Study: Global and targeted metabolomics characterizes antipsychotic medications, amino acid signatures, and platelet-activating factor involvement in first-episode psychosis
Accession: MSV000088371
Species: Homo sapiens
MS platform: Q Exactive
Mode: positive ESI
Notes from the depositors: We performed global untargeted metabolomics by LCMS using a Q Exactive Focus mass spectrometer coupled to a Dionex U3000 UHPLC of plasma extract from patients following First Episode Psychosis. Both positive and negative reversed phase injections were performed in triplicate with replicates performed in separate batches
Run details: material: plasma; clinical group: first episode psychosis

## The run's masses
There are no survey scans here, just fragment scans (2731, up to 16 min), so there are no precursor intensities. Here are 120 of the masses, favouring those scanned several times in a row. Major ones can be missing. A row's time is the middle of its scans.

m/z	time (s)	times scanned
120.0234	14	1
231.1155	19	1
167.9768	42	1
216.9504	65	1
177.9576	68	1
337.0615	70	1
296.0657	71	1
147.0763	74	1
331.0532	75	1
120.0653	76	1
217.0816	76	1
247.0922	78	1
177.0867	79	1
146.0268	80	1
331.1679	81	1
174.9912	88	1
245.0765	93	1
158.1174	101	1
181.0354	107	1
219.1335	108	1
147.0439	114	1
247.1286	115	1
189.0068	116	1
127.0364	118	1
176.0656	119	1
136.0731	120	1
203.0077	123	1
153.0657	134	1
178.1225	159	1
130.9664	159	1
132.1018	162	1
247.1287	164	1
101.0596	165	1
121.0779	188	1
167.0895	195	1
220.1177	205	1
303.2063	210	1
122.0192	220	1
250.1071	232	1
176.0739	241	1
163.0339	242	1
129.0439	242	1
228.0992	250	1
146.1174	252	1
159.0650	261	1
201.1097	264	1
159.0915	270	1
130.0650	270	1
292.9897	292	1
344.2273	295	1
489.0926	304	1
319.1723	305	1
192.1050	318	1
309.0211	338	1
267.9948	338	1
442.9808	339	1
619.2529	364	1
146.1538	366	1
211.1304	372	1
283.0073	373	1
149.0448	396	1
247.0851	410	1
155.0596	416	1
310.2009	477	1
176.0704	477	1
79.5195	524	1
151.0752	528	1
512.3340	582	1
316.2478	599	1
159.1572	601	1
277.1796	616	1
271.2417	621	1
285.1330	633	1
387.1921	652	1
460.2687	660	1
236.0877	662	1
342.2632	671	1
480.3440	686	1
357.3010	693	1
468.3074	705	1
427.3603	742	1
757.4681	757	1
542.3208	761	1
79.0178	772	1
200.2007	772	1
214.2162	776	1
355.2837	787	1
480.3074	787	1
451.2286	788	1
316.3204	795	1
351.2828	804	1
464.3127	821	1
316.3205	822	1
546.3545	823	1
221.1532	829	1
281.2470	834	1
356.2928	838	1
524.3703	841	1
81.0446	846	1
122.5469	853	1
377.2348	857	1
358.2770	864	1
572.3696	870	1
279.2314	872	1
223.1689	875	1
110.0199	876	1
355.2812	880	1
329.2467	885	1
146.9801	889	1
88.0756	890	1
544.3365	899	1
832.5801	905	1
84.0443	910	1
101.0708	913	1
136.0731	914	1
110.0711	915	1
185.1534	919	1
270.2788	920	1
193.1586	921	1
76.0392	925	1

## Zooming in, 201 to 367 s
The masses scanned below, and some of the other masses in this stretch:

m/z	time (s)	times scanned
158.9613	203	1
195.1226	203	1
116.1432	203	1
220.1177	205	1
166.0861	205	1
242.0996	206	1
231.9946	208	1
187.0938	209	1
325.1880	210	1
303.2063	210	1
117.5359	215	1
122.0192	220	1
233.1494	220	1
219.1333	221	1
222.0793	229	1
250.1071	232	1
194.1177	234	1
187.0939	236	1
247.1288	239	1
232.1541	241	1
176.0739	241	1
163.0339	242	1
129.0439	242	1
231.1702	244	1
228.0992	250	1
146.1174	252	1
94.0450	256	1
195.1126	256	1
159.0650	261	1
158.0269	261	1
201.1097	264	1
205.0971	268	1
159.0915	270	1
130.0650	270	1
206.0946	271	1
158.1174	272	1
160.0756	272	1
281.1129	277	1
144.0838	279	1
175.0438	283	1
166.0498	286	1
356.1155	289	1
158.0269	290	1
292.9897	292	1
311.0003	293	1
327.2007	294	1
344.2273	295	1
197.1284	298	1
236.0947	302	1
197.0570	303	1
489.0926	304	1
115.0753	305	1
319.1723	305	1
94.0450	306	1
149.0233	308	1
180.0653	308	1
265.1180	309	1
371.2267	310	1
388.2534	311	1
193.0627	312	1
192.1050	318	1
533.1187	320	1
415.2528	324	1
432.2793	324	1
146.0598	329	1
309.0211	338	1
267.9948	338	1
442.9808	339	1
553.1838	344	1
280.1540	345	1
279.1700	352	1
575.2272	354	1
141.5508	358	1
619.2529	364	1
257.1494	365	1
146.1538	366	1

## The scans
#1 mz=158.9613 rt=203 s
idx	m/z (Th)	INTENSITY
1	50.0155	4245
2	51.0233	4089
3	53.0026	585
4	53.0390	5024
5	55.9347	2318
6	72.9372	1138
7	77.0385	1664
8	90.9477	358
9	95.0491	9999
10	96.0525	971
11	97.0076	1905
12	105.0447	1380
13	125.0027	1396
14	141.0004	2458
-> Likely iron adduct ion: FeC3H5NO3+. A better scan would help confirm this.

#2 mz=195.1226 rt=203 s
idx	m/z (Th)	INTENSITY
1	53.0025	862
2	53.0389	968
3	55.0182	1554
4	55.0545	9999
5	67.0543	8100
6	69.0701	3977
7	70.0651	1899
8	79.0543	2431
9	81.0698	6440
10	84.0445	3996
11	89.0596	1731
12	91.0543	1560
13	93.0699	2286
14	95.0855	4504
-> By mass alone: 89.0596 C4H9O2+, 84.0445 C4H6NO+, 70.0651 C4H8N+. Formula: undetermined. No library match.

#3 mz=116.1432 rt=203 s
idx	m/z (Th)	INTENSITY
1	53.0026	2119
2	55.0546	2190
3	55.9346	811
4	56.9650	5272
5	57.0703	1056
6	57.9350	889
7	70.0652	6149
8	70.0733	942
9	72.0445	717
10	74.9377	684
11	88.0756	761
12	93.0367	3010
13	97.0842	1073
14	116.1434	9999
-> Neutral losses: C3H9N to 57.0703. By mass alone: 57.0703 C4H9+. Formula: undetermined. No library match.

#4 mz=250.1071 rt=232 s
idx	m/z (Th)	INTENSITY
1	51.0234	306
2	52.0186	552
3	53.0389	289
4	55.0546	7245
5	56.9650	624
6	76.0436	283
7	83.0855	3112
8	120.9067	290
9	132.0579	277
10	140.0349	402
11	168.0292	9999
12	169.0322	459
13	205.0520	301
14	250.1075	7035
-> Tentative composition C13H16NO4+.
Annotated peaks:
  m/z 250.1075 C13H16NO4+ (precursor)
  m/z 168.0292 C7H6NO4+ (loss of C6H10)
  m/z 140.0349 C6H6NO3+
  m/z 83.0855 C6H11+
  m/z 55.0546 C4H7+
  m/z 52.0186 C3H2N+

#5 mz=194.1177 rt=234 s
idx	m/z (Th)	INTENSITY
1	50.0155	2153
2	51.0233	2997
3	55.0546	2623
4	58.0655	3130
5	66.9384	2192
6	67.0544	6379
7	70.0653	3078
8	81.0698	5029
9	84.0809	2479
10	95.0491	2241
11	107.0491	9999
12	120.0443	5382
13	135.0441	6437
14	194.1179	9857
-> Composition C11H16NO2+; not identified further.
Annotated peaks:
  m/z 194.1179 C11H16NO2+ (precursor)
  m/z 135.0441 C8H7O2+ (loss of C3H9N)
  m/z 120.0443 C7H6NO+ (loss of C4H10O)
  m/z 107.0491 C7H7O+ (loss of C4H9NO)
  m/z 95.0491 C6H7O+ (loss of C5H9NO)
  m/z 84.0809 C5H10N+
  m/z 81.0698 C6H9+
  m/z 70.0653 C4H8N+
  m/z 67.0544 C5H7+
  m/z 58.0655 C3H8N+
  m/z 55.0546 C4H7+
  m/z 51.0233 C4H3+
  m/z 50.0155 C4H2+•
Chance of each structure for C11H15NO2 [M+H]+:
  3,4-Methylenedioxy-N-methylamphetamine (MDMA), CNC(C)Cc1ccc2c(c1)OCO2 24%
  something else 76%

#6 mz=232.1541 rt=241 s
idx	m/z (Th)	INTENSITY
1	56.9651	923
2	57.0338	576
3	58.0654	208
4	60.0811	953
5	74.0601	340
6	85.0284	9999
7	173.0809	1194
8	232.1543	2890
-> C11H22NO4, seen as [M]+: CAR 4:0. Belongs to acylcarnitine.
Annotated peaks:
  m/z 232.1543 C11H22NO4+ (precursor)
  m/z 173.0809 C8H13O4+ (loss of C3H9N)
  m/z 85.0284 C4H5O2+
  m/z 60.0811 C3H10N+
  m/z 58.0654 C3H8N+
  m/z 57.0338 C3H5O+

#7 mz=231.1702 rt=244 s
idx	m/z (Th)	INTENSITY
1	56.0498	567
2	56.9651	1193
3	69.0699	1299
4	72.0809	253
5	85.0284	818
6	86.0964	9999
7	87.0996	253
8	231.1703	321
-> Ion C11H23N2O3+, likely [M+H]+ of C11H22N2O3; structure open. Class: Carboxylic acids and derivatives.
Annotated peaks:
  m/z 231.1703 C11H23N2O3+ (precursor)
  m/z 86.0964 C5H12N+
  m/z 85.0284 C4H5O2+
  m/z 69.0699 C5H9+
  m/z 56.0498 C3H6N+

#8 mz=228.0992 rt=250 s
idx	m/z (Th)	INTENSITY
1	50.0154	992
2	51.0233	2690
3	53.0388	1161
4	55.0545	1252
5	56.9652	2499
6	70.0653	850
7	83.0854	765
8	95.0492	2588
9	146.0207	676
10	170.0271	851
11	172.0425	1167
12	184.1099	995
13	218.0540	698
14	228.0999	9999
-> Composition C12H15NNaO2+; not identified further. This ion alone may not settle the call.
Annotated peaks:
  m/z 228.0999 C12H15NNaO2+ (precursor)
  m/z 184.1099 C11H15NNa+ (loss of CO2)
  m/z 146.0207 C6H5NNaO2+ (loss of C6H10)
  m/z 95.0492 C6H7O+
  m/z 83.0854 C6H11+
  m/z 70.0653 C4H8N+
  m/z 55.0545 C4H7+
  m/z 53.0388 C4H5+
  m/z 51.0233 C4H3+
  m/z 50.0154 C4H2+•

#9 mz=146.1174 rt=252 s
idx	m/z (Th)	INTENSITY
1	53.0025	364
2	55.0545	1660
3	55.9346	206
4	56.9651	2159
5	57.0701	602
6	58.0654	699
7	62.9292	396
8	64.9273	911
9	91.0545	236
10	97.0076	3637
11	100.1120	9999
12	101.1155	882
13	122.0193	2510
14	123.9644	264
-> Composition C7H16NO2+; not identified further. Class: Carboxylic acids and derivatives.
Annotated peaks:
  m/z 100.1120 C6H14N+ (loss of CH2O2)
  m/z 58.0654 C3H8N+ (loss of C4H8O2)
  m/z 57.0701 C4H9+ (loss of C3H7NO2)
  m/z 55.0545 C4H7+ (loss of C3H9NO2)

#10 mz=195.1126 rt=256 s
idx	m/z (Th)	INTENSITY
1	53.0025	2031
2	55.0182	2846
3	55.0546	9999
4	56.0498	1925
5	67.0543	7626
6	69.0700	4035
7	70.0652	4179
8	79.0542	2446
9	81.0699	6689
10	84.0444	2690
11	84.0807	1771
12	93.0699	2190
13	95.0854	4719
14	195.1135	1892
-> Composition C10H15N2O2+; not identified further.
Annotated peaks:
  m/z 195.1135 C10H15N2O2+ (precursor)
  m/z 95.0854 C7H11+
  m/z 93.0699 C7H9+
  m/z 84.0807 C5H10N+
  m/z 84.0444 C4H6NO+
  m/z 81.0699 C6H9+
  m/z 79.0542 C6H7+
  m/z 70.0652 C4H8N+
  m/z 69.0700 C5H9+
  m/z 67.0543 C5H7+
  m/z 56.0498 C3H6N+
  m/z 55.0546 C4H7+
  m/z 55.0182 C3H3O+
  m/z 53.0025 C3HO+
Chance of each structure for C10H14N2O2 [M+H]+:
  1,8-diisocyanatooct-1-ene, O=C=NC=CCCCCCCN=C=O 7%
  1,3-bis(isocyanatomethyl)cyclohexane, O=C=NCC1CCCC(CN=C=O)C1 5%
  something else 88%

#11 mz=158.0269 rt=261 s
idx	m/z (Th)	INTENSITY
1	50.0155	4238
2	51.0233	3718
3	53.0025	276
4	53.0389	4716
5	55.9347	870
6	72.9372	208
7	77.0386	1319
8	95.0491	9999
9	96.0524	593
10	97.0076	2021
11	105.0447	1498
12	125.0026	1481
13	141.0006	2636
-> C6H7NO2S, [M+H]+: Benzenesulfonamide or an isomer (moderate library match). N=S(=O)(O)c1ccccc1.
Annotated peaks:
  m/z 95.0491 C6H7O+ (loss of HNOS)
  m/z 77.0386 C6H5+ (loss of H3NO2S)
  m/z 53.0389 C4H5+
  m/z 51.0233 C4H3+
  m/z 50.0155 C4H2+•

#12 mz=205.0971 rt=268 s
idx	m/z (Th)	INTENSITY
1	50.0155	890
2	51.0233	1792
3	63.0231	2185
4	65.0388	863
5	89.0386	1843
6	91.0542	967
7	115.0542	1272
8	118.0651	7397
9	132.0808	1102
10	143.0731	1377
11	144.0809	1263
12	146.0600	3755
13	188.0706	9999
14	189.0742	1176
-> C11H12N2O2, [M+H]+: Tryptophan or an isomer (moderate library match). c12ccccc1[nH]cc2CC(N)C(=O)O. Compound class: Indoles and derivatives.
Annotated peaks:
  m/z 188.0706 C11H10NO2+ (loss of NH3)
  m/z 146.0600 C9H8NO+ (loss of C2H5NO)
  m/z 144.0809 C10H10N+ (loss of CH3NO2)
  m/z 143.0731 C10H9N+•
  m/z 132.0808 C9H10N+ (loss of C2H3NO2)
  m/z 118.0651 C8H8N+ (loss of C3H5NO2)
  m/z 115.0542 C9H7+ (loss of C2H6N2O2)
  m/z 91.0542 C7H7+

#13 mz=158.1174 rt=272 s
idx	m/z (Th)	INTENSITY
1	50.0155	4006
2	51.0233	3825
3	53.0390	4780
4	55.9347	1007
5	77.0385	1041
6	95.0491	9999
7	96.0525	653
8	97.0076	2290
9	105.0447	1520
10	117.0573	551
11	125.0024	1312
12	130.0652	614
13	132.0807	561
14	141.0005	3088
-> Composition C8H16NO2+; not identified further.
Annotated peaks:
  m/z 95.0491 C6H7O+
  m/z 77.0385 C6H5+
  m/z 53.0390 C4H5+
  m/z 51.0233 C4H3+
  m/z 50.0155 C4H2+•

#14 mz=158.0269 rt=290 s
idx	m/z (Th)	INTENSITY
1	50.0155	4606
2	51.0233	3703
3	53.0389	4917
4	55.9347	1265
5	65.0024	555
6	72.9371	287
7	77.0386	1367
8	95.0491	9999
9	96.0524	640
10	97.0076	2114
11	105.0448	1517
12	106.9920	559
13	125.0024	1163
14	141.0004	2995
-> C6H7NO2S, [M+H]+: Benzenesulfonamide or an isomer (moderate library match). N=S(=O)(O)c1ccccc1.
Annotated peaks:
  m/z 95.0491 C6H7O+ (loss of HNOS)
  m/z 77.0386 C6H5+ (loss of H3NO2S)
  m/z 65.0024 C4HO+ (loss of C2H7NOS)
  m/z 53.0389 C4H5+
  m/z 51.0233 C4H3+
  m/z 50.0155 C4H2+•

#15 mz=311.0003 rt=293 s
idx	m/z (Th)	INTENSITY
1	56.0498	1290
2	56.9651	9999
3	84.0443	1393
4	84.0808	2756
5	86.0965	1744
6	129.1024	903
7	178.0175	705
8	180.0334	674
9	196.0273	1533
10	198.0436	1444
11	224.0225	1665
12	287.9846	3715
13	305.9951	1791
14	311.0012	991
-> By mass alone: 86.0965 C5H12N+, 84.0808 C5H10N+, 84.0443 C4H6NO+, 56.0498 C3H6N+. Formula: undetermined. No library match.

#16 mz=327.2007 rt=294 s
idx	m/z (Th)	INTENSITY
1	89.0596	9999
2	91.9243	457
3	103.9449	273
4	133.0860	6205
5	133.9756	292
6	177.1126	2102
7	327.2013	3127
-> [M+H]+ of C14H30O8: heptaethylene glycol, OCCOCCOCCOCCOCCOCCOCCO. Class: Organooxygen compounds.
Annotated peaks:
  m/z 327.2013 C14H31O8+ (precursor)
  m/z 177.1126 C8H17O4+ (piece *CCOCCOCCOCCO)
  m/z 133.0860 C6H13O3+ (piece *CCOCCOCCO)
  m/z 89.0596 C4H9O2+ (piece *CCOCCO)
Chance of each structure for C14H30O8 [M+H]+:
  heptaethylene glycol, OCCOCCOCCOCCOCCOCCOCCO 97%
  something else 3%

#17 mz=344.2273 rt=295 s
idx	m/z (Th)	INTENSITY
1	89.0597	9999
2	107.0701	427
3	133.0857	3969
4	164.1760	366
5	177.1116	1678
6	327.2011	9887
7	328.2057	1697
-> Comes out with scan 16, and together they fit one molecule, C14H30O8, as [M+H]+ there and [M+NH4]+ here. [M+NH4]+ of C14H30O8: heptaethylene glycol, OCCOCCOCCOCCOCCOCCOCCO. Class: Organooxygen compounds.
Annotated peaks:
  m/z 327.2011 C14H31O8+ (loss of NH3)
  m/z 177.1116 C8H17O4+ (piece *CCOCCOCCOCCO)
  m/z 133.0857 C6H13O3+ (piece *CCOCCOCCO)
  m/z 107.0701 C4H11O3+ (piece *OCCOCCO)
  m/z 89.0597 C4H9O2+ (piece *CCOCCO)
Chance of each structure for C14H30O8 [M+NH4]+:
  heptaethylene glycol, OCCOCCOCCOCCOCCOCCOCCO 94%
  something else 6%

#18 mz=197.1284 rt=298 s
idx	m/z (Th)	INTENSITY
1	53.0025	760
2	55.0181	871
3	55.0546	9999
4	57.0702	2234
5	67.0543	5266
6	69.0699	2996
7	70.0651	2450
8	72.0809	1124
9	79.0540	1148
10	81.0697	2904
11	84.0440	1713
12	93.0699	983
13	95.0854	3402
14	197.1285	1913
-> Composition C10H17N2O2+; not identified further.
Annotated peaks:
  m/z 197.1285 C10H17N2O2+ (precursor)
  m/z 95.0854 C7H11+
  m/z 93.0699 C7H9+
  m/z 84.0440 C4H6NO+
  m/z 81.0697 C6H9+
  m/z 79.0540 C6H7+
  m/z 72.0809 C4H10N+
  m/z 70.0651 C4H8N+
  m/z 69.0699 C5H9+
  m/z 67.0543 C5H7+
  m/z 57.0702 C4H9+
  m/z 55.0546 C4H7+
  m/z 55.0181 C3H3O+
  m/z 53.0025 C3HO+

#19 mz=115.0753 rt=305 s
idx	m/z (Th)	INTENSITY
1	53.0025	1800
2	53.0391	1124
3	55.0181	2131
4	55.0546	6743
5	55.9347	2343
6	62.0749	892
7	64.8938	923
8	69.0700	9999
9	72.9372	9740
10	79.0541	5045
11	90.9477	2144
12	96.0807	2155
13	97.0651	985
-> Ion C6H11O2+, likely [M+H]+ of C6H10O2; structure open.
Annotated peaks:
  m/z 97.0651 C6H9O+ (loss of H2O)
  m/z 79.0541 C6H7+ (loss of 2 H2O)
  m/z 69.0700 C5H9+ (loss of CH2O2)
  m/z 55.0546 C4H7+ (loss of C2H4O2)
  m/z 55.0181 C3H3O+ (loss of C3H8O)
  m/z 53.0391 C4H5+ (loss of C2H6O2)
  m/z 53.0025 C3HO+
Chance of each structure for C6H10O2 [M+H]+:
  Caprolactone, O=C1CCCCCO1 11%
  5-hexenoic acid, C=CCCCC(=O)O 6%
  5-Hexanolide, CC1CCCC(=O)O1 5%
  Gamma-Caprolactone, CCC1CCC(=O)O1 3%
  Hexane-2,5-dione, CC(=O)CCC(C)=O 3%
  something else 72%

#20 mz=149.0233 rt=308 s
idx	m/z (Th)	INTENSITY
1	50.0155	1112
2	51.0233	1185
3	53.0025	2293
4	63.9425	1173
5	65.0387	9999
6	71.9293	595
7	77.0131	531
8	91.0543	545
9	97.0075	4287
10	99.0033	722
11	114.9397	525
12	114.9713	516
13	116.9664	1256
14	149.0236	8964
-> Composition C8H5O3+; not identified further.
Annotated peaks:
  m/z 149.0236 C8H5O3+ (precursor)
  m/z 65.0387 C5H5+ (loss of C3O3)
  m/z 53.0025 C3HO+ (loss of C5H4O2)
  m/z 51.0233 C4H3+ (loss of C4H2O3)
  m/z 50.0155 C4H2+•

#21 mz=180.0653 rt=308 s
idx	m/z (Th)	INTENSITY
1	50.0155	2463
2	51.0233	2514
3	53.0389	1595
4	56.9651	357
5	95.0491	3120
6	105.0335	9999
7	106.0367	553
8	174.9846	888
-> Composition C9H10NO3+; not identified further. Class: Benzene and substituted derivatives.
Annotated peaks:
  m/z 105.0335 C7H5O+ (loss of C2H5NO2)
  m/z 95.0491 C6H7O+ (loss of C3H3NO2)
  m/z 53.0389 C4H5+
  m/z 51.0233 C4H3+
  m/z 50.0155 C4H2+•

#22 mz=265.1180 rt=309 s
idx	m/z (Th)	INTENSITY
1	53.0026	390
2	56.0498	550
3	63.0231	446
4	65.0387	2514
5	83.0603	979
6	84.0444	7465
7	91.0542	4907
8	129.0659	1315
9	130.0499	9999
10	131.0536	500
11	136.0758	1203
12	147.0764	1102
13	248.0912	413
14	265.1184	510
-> Phenylacetylglutamine, C13H16N2O4, [M+H]+, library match (level 2). SMILES NC(=O)CCC(NC(=O)Cc1ccccc1)C(=O)O. (Organic acids and derivatives / Carboxylic acids and derivatives).
Annotated peaks:
  m/z 265.1184 C13H17N2O4+ (precursor)
  m/z 248.0912 C13H14NO4+ (loss of NH3)
  m/z 147.0764 C5H11N2O3+ (piece *NC(CCC(N)=O)C(=O)O)
  m/z 136.0758 C8H10NO+ (piece *NC(=O)Cc1ccccc1)
  m/z 130.0499 C5H8NO3+ (piece *C(CCC(N)=O)C(=O)O)
  m/z 129.0659 C5H9N2O2+
  m/z 91.0542 C7H7+ benzyl/tropylium
  m/z 84.0444 C4H6NO+
  m/z 83.0603 C4H7N2+
  m/z 56.0498 C3H6N+

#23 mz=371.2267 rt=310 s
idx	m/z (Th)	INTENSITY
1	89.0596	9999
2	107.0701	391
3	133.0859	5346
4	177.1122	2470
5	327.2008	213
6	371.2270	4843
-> Composition C16H35O9+; not identified further. Class: Organooxygen compounds.
Annotated peaks:
  m/z 371.2270 C16H35O9+ (precursor)
  m/z 177.1122 C8H17O4+
  m/z 133.0859 C6H13O3+
  m/z 89.0596 C4H9O2+

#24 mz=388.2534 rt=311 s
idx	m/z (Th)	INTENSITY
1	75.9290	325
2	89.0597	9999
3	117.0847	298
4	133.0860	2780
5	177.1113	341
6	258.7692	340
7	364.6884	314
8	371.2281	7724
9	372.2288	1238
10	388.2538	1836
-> [M+NH4]+ of C16H34O9: Octaethylene glycol, OCCOCCOCCOCCOCCOCCOCCOCCO. Class: Organooxygen compounds.
Annotated peaks:
  m/z 388.2538 C16H38NO9+ (precursor)
  m/z 371.2281 C16H35O9+ (loss of NH3)
  m/z 133.0860 C6H13O3+ (piece *CCOCCOCCO)
  m/z 89.0597 C4H9O2+ (piece *CCOCCO)
Chance of each structure for C16H34O9 [M+NH4]+:
  Octaethylene glycol, OCCOCCOCCOCCOCCOCCOCCOCCO 90%
  something else 10%

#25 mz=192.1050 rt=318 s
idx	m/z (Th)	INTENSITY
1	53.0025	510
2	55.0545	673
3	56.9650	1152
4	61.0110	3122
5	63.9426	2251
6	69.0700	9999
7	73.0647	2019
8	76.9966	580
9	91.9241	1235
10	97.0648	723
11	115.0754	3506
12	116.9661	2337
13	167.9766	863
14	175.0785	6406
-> Composition C8H18NO2S+; not identified further.
Annotated peaks:
  m/z 175.0785 C8H15O2S+ (loss of NH3)
  m/z 115.0754 C6H11O2+ (loss of C2H7NS)
  m/z 97.0648 C6H9O+
  m/z 73.0647 C4H9O+
  m/z 69.0700 C5H9+
  m/z 61.0110 C2H5S+
  m/z 55.0545 C4H7+
  m/z 53.0025 C3HO+

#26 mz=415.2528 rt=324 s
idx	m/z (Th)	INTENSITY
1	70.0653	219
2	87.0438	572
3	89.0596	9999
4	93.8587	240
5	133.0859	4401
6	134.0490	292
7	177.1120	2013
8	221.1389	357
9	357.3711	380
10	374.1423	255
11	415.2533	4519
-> [M+H]+ of C18H38O10: Nonaethylene glycol, OCCOCCOCCOCCOCCOCCOCCOCCOCCO. Class: Organooxygen compounds.
Annotated peaks:
  m/z 415.2533 C18H39O10+ (precursor)
  m/z 177.1120 C8H17O4+ (piece *CCOCCOCCOCCO)
  m/z 133.0859 C6H13O3+ (piece *CCOCCOCCO)
  m/z 89.0596 C4H9O2+ (piece *CCOCCO)
  m/z 87.0438 C4H7O2+
Chance of each structure for C18H38O10 [M+H]+:
  Nonaethylene glycol, OCCOCCOCCOCCOCCOCCOCCOCCOCCO 91%
  something else 9%

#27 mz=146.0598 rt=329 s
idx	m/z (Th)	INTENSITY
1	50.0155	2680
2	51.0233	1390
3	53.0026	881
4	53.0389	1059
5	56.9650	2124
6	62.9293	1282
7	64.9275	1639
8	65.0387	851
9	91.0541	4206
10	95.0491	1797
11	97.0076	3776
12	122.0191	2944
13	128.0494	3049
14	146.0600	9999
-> Composition C9H8NO+; not identified further.
Annotated peaks:
  m/z 146.0600 C9H8NO+ (precursor)
  m/z 128.0494 C9H6N+ (loss of H2O)
  m/z 91.0541 C7H7+ (loss of C2HNO)
  m/z 65.0387 C5H5+ (loss of C4H3NO)
  m/z 53.0389 C4H5+ (loss of C5H3NO)
  m/z 53.0026 C3HO+ (loss of C6H7N)
  m/z 51.0233 C4H3+ (loss of C5H5NO)
  m/z 50.0155 C4H2+•

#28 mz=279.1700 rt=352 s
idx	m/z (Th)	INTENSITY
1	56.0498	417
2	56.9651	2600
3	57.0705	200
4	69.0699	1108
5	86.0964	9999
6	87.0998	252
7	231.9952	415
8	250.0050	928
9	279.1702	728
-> Ion C15H23N2O3+, likely [M+H]+ of C15H22N2O3; structure open.
Annotated peaks:
  m/z 279.1702 C15H23N2O3+ (precursor)
  m/z 86.0964 C5H12N+
  m/z 69.0699 C5H9+
  m/z 56.0498 C3H6N+

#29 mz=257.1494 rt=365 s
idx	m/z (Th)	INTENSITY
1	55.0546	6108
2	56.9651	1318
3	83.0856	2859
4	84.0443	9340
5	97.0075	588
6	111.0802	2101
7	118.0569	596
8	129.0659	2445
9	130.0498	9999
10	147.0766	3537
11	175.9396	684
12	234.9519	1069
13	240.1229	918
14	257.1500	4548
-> Ion C12H21N2O4+, likely [M+H]+ of C12H20N2O4; structure open. Class: Carboxylic acids and derivatives.
Annotated peaks:
  m/z 257.1500 C12H21N2O4+ (precursor)
  m/z 240.1229 C12H18NO4+ (loss of NH3)
  m/z 147.0766 C5H11N2O3+
  m/z 130.0498 C5H8NO3+
  m/z 129.0659 C5H9N2O2+
  m/z 111.0802 C7H11O+
  m/z 84.0443 C4H6NO+
  m/z 83.0856 C6H11+
  m/z 55.0546 C4H7+
Chance of each structure for C12H20N2O4 [M+H]+:
  5-amino-2-(hept-2-enoylamino)-5-oxopentanoic acid, CCCCC=CC(=O)NC(CCC(N)=O)C(=O)O (in silico) 6%
  N(2)-[(2E)-3-methylhex-2-enoyl]-glutamine, CCCC(C)=CC(=O)NC(CCC(N)=O)C(=O)O 4%
  something else 90%

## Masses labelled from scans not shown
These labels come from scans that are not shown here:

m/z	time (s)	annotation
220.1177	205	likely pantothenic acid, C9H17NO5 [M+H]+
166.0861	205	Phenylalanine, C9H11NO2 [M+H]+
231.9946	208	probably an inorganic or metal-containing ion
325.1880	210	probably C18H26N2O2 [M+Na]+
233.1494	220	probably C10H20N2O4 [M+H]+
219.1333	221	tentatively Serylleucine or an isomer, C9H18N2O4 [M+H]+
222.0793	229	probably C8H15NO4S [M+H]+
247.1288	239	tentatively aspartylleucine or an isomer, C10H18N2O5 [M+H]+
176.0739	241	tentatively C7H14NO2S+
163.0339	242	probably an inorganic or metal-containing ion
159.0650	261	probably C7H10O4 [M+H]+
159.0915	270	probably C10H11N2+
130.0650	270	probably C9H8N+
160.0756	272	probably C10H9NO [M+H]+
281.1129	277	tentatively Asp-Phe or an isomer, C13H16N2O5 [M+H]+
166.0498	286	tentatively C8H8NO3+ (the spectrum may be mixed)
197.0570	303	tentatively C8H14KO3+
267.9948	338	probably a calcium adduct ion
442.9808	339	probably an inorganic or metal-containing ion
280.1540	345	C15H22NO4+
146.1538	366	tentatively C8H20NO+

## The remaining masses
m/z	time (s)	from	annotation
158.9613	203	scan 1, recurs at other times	probably an iron adduct ion (perhaps background, or a peak's tail)
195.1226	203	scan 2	unknown
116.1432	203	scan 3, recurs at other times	unknown (perhaps background, or a peak's tail)
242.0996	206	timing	probably [M+Na]+ of the molecule that gives 220.1177 (likely pantothenic acid)
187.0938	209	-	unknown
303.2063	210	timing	probably [M+H]+ of the molecule that gives 325.1880 (C18H26N2O2)
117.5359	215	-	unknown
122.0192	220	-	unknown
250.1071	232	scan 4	tentatively C13H16NO4+
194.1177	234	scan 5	C11H16NO2+
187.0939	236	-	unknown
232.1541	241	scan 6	putatively CAR 4:0, C11H22NO4 [M]+
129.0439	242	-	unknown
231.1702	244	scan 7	probably C11H22N2O3 [M+H]+
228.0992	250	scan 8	probably C12H15NNaO2+
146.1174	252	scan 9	C7H16NO2+
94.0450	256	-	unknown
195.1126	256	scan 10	C10H15N2O2+
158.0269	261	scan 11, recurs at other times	tentatively Benzenesulfonamide or an isomer, C6H7NO2S [M+H]+ (perhaps background, or a peak's tail)
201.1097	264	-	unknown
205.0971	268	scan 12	tentatively Tryptophan or an isomer, C11H12N2O2 [M+H]+
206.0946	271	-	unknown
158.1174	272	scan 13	C8H16NO2+
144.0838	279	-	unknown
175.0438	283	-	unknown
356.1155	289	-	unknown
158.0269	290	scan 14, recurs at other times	tentatively Benzenesulfonamide or an isomer, C6H7NO2S [M+H]+ (perhaps background, or a peak's tail)
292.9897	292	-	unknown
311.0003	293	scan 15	unknown
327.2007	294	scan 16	heptaethylene glycol, C14H30O8 [M+H]+, usually a lab contaminant
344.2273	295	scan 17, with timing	probably [M+NH4]+ of the molecule that gives 327.2007 (heptaethylene glycol), usually a lab contaminant
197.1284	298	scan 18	C10H17N2O2+
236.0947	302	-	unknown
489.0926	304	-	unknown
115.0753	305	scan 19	probably C6H10O2 [M+H]+
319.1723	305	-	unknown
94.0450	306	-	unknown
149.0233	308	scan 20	C8H5O3+
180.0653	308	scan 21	C9H10NO3+
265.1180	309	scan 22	putatively Phenylacetylglutamine, C13H16N2O4 [M+H]+
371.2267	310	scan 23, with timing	probably [M+H]+ of the molecule that gives 388.2534 (Octaethylene glycol), usually a lab contaminant
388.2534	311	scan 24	Octaethylene glycol, C16H34O9 [M+NH4]+, usually a lab contaminant
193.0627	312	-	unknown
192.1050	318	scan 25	C8H18NO2S+
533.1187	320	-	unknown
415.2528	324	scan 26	Nonaethylene glycol, C18H38O10 [M+H]+, usually a lab contaminant
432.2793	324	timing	probably [M+NH4]+ of the molecule that gives 415.2528 (Nonaethylene glycol), usually a lab contaminant
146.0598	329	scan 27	C9H8NO+
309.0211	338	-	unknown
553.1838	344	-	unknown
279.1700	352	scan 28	probably C15H22N2O3 [M+H]+
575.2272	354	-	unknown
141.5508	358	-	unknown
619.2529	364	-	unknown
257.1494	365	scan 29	probably C12H20N2O4 [M+H]+

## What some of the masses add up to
- At 205 s, 2 masses probably come from one molecule, likely pantothenic acid (C9H17NO5): 220.1177 [M+H]+ and 242.0996 [M+Na]+.
- At 210 s, 2 masses probably come from one molecule, C18H26N2O2: 325.1880 [M+Na]+ and 303.2063 [M+H]+.
- At 294 s, 2 masses probably come from one molecule, heptaethylene glycol (C14H30O8), usually a lab contaminant: 327.2007 [M+H]+ and 344.2273 [M+NH4]+.
- At 311 s, 2 masses probably come from one molecule, Octaethylene glycol (C16H34O9), usually a lab contaminant: 388.2534 [M+NH4]+ and 371.2267 [M+H]+.
- At 324 s, 2 masses probably come from one molecule, Nonaethylene glycol (C18H38O10), usually a lab contaminant: 415.2528 [M+H]+ and 432.2793 [M+NH4]+.